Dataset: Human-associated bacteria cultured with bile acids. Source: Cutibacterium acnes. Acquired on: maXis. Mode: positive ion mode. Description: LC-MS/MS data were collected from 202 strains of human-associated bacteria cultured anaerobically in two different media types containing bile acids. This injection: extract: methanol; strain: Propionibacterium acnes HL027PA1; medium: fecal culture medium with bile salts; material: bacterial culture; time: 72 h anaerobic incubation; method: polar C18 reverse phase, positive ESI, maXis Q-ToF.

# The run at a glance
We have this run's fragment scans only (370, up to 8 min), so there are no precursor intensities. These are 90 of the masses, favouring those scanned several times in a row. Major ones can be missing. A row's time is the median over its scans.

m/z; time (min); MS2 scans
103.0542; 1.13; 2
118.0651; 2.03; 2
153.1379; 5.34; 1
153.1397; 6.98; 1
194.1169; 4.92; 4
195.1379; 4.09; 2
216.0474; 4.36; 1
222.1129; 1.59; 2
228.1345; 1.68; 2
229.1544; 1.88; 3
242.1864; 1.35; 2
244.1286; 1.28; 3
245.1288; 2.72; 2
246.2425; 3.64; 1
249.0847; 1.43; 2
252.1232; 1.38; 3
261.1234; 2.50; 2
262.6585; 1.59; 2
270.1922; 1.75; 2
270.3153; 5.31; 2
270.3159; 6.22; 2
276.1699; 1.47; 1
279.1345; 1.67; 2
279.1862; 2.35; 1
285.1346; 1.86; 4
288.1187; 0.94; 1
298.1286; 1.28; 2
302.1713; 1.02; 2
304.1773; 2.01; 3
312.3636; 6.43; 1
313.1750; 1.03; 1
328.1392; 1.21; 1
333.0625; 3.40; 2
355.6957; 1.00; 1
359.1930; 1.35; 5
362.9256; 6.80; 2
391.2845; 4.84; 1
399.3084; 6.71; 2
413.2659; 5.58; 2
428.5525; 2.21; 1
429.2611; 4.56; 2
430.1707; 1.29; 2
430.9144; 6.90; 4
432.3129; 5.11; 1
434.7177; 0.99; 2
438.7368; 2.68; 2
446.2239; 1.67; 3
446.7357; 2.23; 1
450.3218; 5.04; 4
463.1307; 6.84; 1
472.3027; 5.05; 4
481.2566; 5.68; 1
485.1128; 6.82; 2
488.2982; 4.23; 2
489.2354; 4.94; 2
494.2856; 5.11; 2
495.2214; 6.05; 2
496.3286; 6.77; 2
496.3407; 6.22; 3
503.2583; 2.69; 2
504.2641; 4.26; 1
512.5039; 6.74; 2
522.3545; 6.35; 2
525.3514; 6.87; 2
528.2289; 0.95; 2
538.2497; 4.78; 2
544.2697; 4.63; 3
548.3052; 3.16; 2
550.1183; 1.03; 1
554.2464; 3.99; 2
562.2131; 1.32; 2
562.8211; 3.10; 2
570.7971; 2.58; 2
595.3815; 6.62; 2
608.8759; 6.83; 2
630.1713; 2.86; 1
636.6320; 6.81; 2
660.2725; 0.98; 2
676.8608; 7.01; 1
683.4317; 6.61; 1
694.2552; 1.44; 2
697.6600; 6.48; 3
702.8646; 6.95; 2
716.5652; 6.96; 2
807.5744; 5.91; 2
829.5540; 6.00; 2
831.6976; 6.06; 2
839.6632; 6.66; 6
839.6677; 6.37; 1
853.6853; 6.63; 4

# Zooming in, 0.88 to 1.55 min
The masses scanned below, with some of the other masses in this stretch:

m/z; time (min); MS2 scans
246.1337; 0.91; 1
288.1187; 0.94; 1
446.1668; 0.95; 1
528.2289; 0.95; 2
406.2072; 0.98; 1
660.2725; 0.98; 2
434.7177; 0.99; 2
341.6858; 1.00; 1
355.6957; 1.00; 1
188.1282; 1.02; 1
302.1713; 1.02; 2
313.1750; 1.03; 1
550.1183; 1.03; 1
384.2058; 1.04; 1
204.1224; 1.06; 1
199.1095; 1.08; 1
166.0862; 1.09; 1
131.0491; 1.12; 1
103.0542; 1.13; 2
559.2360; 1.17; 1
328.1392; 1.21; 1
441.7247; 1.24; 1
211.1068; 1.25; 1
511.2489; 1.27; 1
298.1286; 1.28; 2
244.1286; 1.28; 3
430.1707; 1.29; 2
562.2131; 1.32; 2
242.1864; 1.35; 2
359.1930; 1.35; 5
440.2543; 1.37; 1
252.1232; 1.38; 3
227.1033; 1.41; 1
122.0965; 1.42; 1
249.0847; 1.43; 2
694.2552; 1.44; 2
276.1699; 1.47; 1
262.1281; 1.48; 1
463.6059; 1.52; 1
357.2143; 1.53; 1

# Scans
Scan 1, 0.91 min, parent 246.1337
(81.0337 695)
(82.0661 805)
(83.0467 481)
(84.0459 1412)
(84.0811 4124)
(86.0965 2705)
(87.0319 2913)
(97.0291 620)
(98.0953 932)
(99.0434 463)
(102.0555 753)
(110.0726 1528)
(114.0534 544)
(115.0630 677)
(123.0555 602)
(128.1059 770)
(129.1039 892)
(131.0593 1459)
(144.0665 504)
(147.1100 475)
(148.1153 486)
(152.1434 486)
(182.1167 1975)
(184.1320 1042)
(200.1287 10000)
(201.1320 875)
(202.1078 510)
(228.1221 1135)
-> Ion formula C11H20NO5+; adduct and structure open.
Assigned peaks:
m/z 228.1221 C11H18NO4+
m/z 202.1078 C9H16NO4+
m/z 200.1287 C10H18NO3+
m/z 182.1167 C10H16NO2+
m/z 102.0555 C4H8NO2+
m/z 99.0434 C5H7O2+
m/z 97.0291 C5H5O2+
m/z 86.0965 C5H12N+
m/z 84.0811 C5H10N+
m/z 82.0661 C5H8N+
m/z 81.0337 C5H5O+

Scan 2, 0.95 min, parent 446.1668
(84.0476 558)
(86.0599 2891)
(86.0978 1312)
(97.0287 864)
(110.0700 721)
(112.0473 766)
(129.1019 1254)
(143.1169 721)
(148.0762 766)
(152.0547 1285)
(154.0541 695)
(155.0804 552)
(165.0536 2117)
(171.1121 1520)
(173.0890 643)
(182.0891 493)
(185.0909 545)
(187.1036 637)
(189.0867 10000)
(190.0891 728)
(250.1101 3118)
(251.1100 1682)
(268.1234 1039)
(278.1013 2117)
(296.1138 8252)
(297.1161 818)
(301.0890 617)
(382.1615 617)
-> Low-mass fragments fit 97.0287 C5H5O2+, 86.0599 C4H8NO+.

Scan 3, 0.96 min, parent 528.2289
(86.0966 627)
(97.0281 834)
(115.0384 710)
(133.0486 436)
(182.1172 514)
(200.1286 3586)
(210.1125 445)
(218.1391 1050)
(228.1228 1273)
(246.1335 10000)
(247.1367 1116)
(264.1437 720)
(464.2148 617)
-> Ion formula C21H38NO14+; adduct and structure open.
Assigned peaks:
m/z 464.2148 C20H34NO11+
m/z 264.1437 C11H22NO6+
m/z 246.1335 C11H20NO5+
m/z 228.1228 C11H18NO4+
m/z 218.1391 C10H20NO4+
m/z 210.1125 C11H16NO3+
m/z 200.1286 C10H18NO3+
m/z 182.1172 C10H16NO2+
m/z 133.0486 C5H9O4+
m/z 115.0384 C5H7O3+
m/z 97.0281 C5H5O2+
m/z 86.0966 C5H12N+

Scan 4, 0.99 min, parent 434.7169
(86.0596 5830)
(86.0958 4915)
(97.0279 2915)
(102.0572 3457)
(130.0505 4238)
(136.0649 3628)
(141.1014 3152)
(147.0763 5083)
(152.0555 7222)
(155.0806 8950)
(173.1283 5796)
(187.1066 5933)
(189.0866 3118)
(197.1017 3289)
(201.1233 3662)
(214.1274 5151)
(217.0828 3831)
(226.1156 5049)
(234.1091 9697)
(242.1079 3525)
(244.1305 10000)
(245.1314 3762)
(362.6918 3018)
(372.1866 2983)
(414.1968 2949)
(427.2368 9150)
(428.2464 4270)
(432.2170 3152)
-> Low-mass fragments fit 147.0763 C5H11N2O3+, 130.0505 C5H8NO3+, 86.0958 C5H12N+, 86.0596 C4H8NO+. Possible markers: 86.0958 (leucine or isoleucine immonium).

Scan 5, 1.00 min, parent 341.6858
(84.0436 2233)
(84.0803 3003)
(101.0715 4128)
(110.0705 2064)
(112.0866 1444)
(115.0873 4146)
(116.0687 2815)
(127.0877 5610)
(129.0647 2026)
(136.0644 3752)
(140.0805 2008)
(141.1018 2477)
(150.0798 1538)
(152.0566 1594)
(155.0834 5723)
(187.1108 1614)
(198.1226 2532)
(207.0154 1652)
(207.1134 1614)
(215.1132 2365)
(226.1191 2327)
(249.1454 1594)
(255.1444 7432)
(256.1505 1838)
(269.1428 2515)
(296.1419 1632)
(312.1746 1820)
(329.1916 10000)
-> Low-mass fragments fit 115.0873 C5H11N2O+, 112.0866 C5H10N3+, 110.0705 C5H8N3+, 101.0715 C4H9N2O+, 84.0803 C5H10N+, 84.0436 C4H6NO+. Possible markers: 110.0705 (histidine immonium), 84.0803 (lysine or pipecolate immonium), 84.0436 (glutamate or glutamine fragment).

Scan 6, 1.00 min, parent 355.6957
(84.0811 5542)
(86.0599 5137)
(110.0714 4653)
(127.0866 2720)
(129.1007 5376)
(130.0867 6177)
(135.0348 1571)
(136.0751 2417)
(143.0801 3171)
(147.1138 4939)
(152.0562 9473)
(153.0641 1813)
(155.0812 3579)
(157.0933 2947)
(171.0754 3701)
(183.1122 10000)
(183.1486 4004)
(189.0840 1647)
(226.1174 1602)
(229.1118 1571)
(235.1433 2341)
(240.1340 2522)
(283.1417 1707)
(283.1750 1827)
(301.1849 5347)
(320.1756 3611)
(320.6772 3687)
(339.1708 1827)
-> Low-mass fragments fit 130.0867 C6H12NO2+, 86.0599 C4H8NO+, 84.0811 C5H10N+. Possible markers: 84.0811 (lysine or pipecolate immonium).

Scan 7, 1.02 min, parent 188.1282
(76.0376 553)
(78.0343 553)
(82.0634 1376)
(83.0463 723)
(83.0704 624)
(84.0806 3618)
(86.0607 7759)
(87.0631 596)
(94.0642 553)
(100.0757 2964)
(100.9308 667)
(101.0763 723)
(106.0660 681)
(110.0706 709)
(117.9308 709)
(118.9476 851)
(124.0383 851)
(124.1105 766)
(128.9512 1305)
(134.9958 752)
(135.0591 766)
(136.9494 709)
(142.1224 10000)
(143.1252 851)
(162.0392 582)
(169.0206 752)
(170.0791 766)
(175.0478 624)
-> Likely formula C9H17NO3 ([M+H]+, ion C9H18NO3+). Class: Carboxylic acids and derivatives.
Assigned peaks:
m/z 142.1224 C8H16NO+
m/z 106.0660 C7H8N+
m/z 100.0757 C5H10NO+
m/z 94.0642 C6H8N+
m/z 86.0607 C4H8NO+
m/z 84.0806 C5H10N+
m/z 78.0343 C5H4N+

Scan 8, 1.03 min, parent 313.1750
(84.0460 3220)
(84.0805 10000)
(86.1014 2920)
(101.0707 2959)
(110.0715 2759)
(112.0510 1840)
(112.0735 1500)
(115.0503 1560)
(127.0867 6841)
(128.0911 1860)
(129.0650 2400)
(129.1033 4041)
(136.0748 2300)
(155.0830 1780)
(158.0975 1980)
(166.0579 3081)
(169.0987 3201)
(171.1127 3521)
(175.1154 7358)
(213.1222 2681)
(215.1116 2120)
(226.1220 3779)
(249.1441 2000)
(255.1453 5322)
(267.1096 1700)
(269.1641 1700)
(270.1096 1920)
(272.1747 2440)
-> Low-mass fragments fit 129.0650 C5H9N2O2+, 115.0503 C4H7N2O2+, 101.0707 C4H9N2O+, 84.0805 C5H10N+. Possible markers: 84.0805 (lysine or pipecolate immonium).

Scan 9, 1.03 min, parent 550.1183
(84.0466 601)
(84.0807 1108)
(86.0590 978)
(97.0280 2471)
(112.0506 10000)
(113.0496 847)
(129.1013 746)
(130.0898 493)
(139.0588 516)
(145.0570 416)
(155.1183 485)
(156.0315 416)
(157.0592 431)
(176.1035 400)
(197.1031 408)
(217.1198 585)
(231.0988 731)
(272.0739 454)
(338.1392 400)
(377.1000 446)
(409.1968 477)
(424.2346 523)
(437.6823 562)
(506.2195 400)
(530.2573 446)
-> Ion formula probably C18H25N5O13P+.
Assigned peaks:
m/z 176.1035 C6H14N3O3+
m/z 155.1183 C8H15N2O+
m/z 129.1013 C6H13N2O+
m/z 112.0506 C4H6N3O+
m/z 97.0280 C5H5O2+
m/z 84.0807 C5H10N+
Possible structures for C18H24N5O13P [M+H]+ (probability):
Nc1ccn(C2OC(CO)C(OP(=O)(O)OCC3OC(n4ccc(=O)[nH]c4=O)C(O)C3O)C2O)c(=O)n1 23%
Nc1ccn(C2OC(COP(=O)(O)OC3C(CO)OC(n4ccc(=O)[nH]c4=O)C3O)C(O)C2O)c(=O)n1 15%
Nc1ccn(C2OC(COP(=O)(O)OC3C(O)C(CO)OC3n3ccc(=O)[nH]c3=O)C(O)C2O)c(=O)n1 7%
Nc1ccn(C2OC(CO)C(OP(=O)(O)C(O)C3OC(n4ccc(=O)[nH]c4=O)C(O)C3O)C2O)c(=O)n1 3%
Nc1ccn(C2OC(CO)C(C(OP(=O)(O)O)C3OC(n4ccc(=O)[nH]c4=O)C(O)C3O)C2O)c(=O)n1 3%
other 49%

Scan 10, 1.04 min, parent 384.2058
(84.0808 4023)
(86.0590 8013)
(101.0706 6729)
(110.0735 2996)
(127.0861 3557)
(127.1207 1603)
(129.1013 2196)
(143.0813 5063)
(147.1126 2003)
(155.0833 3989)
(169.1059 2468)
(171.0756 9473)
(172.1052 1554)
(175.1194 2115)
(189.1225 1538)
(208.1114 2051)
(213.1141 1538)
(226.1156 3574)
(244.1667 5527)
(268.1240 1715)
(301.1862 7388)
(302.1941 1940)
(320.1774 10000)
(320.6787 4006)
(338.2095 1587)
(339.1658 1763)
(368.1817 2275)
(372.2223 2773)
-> Low-mass fragments fit 171.0756 C7H11N2O3+, 147.1126 C6H15N2O2+, 143.0813 C6H11N2O2+, 101.0706 C4H9N2O+, 84.0808 C5H10N+. Possible markers: 84.0808 (lysine or pipecolate immonium).

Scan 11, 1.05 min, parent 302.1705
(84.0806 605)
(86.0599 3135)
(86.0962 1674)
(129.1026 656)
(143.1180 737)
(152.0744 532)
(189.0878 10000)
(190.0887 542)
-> Likely formula C13H23N3O5 ([M+H]+, ion C13H24N3O5+). A better scan would help confirm this.
Assigned peaks:
m/z 189.0878 C7H13N2O4+
m/z 143.1180 C7H15N2O+
m/z 129.1026 C6H13N2O+
m/z 86.0962 C5H12N+
m/z 86.0599 C4H8NO+
m/z 84.0806 C5H10N+

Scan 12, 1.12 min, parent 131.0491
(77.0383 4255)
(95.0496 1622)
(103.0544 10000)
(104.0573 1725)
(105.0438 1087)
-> Ion formula C9H7O+; adduct and structure open.
Assigned peaks:
m/z 103.0544 C8H7+
m/z 77.0383 C6H5+

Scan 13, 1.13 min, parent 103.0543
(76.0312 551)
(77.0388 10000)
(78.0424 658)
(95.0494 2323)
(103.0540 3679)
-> Ion formula C8H7+; adduct and structure open.
Assigned peaks:
m/z 103.0540 precursor
m/z 77.0388 C6H5+

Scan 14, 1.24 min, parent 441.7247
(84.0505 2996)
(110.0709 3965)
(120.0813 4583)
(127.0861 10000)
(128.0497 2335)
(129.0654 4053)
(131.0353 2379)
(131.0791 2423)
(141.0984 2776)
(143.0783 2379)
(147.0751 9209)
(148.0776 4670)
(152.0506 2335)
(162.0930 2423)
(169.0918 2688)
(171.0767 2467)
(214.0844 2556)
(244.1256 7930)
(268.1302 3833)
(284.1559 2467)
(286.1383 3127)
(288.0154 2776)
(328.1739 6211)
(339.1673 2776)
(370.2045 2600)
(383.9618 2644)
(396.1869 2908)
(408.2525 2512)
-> Low-mass fragments fit 129.0654 C5H9N2O2+, 128.0497 C9H6N+, 120.0813 C8H10N+, 110.0709 C5H8N3+. Possible markers: 120.0813 (phenylalanine immonium), 110.0709 (histidine immonium).

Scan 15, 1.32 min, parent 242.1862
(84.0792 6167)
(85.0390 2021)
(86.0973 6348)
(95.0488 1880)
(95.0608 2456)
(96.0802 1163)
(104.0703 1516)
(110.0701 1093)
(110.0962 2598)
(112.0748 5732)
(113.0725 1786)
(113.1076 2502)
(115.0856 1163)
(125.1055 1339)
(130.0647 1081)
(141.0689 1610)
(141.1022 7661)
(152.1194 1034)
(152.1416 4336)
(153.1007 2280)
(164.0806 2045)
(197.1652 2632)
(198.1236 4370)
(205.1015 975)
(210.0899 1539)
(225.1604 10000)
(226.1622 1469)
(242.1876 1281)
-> Ion formula probably C12H24N3O2+.
Assigned peaks:
m/z 242.1876 precursor
m/z 225.1604 C12H21N2O2+
m/z 198.1236 C9H16N3O2+
m/z 197.1652 C11H21N2O+
m/z 141.1022 C7H13N2O+
m/z 130.0647 C9H8N+
m/z 115.0856 C5H11N2O+
m/z 113.1076 C6H13N2+
m/z 112.0748 C6H10NO+
m/z 110.0962 C7H12N+
m/z 104.0703 C4H10NO2+
m/z 96.0802 C6H10N+
m/z 95.0608 C5H7N2+
m/z 95.0488 C6H7O+
m/z 86.0973 C5H12N+
m/z 85.0390 C3H5N2O+
Possible structures for C12H23N3O2 [M+H]+ (probability):
3-(4-aminobutyl)-6-(2-methylpropyl)piperazine-2,5-dione, CC(C)CC1NC(=O)C(CCCCN)NC1=O 8%
CC(C)CNC(=O)CN1CCC(C(N)=O)CC1 4%
1-[2-(butylamino)-2-oxoethyl]piperidine-4-carboxamide, CCCCNC(=O)CN1CCC(C(N)=O)CC1 3%
other 85%

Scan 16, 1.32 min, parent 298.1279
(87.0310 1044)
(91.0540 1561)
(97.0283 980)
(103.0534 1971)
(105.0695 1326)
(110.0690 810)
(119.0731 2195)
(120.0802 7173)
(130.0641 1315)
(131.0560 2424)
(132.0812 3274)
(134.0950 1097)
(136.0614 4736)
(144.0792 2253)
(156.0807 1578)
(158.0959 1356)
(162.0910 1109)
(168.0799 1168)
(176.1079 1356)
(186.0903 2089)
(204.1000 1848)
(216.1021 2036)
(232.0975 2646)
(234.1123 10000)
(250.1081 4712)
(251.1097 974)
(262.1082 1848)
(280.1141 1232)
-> Likely formula C14H19NO6 ([M+H]+, ion C14H20NO6+).
Assigned peaks:
m/z 262.1082 C14H16NO4+
m/z 250.1081 C13H16NO4+
m/z 234.1123 C13H16NO3+
m/z 232.0975 C13H14NO3+
m/z 216.1021 C13H14NO2+
m/z 186.0903 C12H12NO+
m/z 176.1079 C11H14NO+
m/z 168.0799 C12H10N+
m/z 162.0910 C10H12NO+
m/z 158.0959 C11H12N+
m/z 156.0807 C11H10N+
m/z 136.0614 C4H10NO4+
m/z 132.0812 C9H10N+
m/z 120.0802 C8H10N+
m/z 119.0731 C8H9N+•
m/z 105.0695 C8H9+
m/z 103.0534 C8H7+
m/z 97.0283 C5H5O2+
m/z 91.0540 C7H7+
Possible structures for C14H19NO6 [M+H]+ (probability):
O=C(O)C(Cc1ccccc1)NCC(=O)C(O)C(O)CO 22%
O=C(O)C(Cc1ccccc1)NCC1(O)OCC(O)C1O 10%
O=CC(NC(Cc1ccccc1)C(=O)O)C(O)C(O)CO (in silico) 3%
other 65%

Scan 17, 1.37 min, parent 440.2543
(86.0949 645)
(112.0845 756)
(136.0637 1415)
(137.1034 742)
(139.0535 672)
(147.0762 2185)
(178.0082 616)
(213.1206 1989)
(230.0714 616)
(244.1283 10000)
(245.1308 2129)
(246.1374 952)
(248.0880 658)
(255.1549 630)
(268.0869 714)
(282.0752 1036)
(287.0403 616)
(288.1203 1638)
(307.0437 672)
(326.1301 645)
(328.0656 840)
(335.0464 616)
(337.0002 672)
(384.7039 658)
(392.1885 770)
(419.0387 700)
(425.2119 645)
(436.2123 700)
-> Ion formula probably C25H34N3O4+.
Assigned peaks:
m/z 282.0752 C16H12NO4+
m/z 244.1283 C10H18N3O4+
m/z 230.0714 C15H8N3+
m/z 147.0762 C5H11N2O3+
m/z 139.0535 C11H7+
m/z 136.0637 C7H8N2O+•

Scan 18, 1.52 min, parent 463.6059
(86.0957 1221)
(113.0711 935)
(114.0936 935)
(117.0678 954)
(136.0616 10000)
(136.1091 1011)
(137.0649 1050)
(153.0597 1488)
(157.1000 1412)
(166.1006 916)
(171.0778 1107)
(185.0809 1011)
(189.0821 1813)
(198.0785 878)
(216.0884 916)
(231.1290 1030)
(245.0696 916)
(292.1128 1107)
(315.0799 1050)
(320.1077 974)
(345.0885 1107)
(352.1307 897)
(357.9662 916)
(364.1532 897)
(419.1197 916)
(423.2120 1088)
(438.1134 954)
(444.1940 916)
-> Low-mass fragments fit 113.0711 C5H9N2O+, 86.0957 C5H12N+.

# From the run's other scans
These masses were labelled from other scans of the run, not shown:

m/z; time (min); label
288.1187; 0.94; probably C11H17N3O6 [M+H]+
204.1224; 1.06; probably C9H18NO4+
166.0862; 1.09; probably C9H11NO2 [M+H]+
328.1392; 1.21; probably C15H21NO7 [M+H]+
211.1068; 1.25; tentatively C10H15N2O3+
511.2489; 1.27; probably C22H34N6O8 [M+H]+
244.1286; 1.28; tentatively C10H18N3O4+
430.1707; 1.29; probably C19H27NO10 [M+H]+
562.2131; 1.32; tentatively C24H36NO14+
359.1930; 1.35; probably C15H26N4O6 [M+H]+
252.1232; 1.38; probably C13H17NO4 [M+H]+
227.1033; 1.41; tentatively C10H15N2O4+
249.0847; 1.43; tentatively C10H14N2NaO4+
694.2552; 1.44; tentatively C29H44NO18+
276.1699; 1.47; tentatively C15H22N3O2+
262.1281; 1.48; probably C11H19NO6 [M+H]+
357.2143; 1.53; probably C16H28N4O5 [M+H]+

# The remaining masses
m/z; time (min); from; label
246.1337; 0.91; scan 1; C11H20NO5+
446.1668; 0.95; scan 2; unlabelled
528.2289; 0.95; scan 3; C21H38NO14+
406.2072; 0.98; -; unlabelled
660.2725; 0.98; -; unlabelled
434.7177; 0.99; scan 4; unlabelled
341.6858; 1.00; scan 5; unlabelled
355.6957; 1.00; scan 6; unlabelled
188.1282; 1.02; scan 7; probably C9H17NO3 [M+H]+
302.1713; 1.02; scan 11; probably C13H23N3O5 [M+H]+
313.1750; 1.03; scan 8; unlabelled
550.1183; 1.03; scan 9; tentatively C18H25N5O13P+
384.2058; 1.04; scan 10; unlabelled
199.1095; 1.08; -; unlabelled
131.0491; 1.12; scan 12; C9H7O+
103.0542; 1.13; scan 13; C8H7+
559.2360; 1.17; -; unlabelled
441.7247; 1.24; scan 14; unlabelled
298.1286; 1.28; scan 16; probably C14H19NO6 [M+H]+
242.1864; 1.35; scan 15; tentatively C12H24N3O2+
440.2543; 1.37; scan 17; tentatively C25H34N3O4+
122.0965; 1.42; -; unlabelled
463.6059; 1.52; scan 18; unlabelled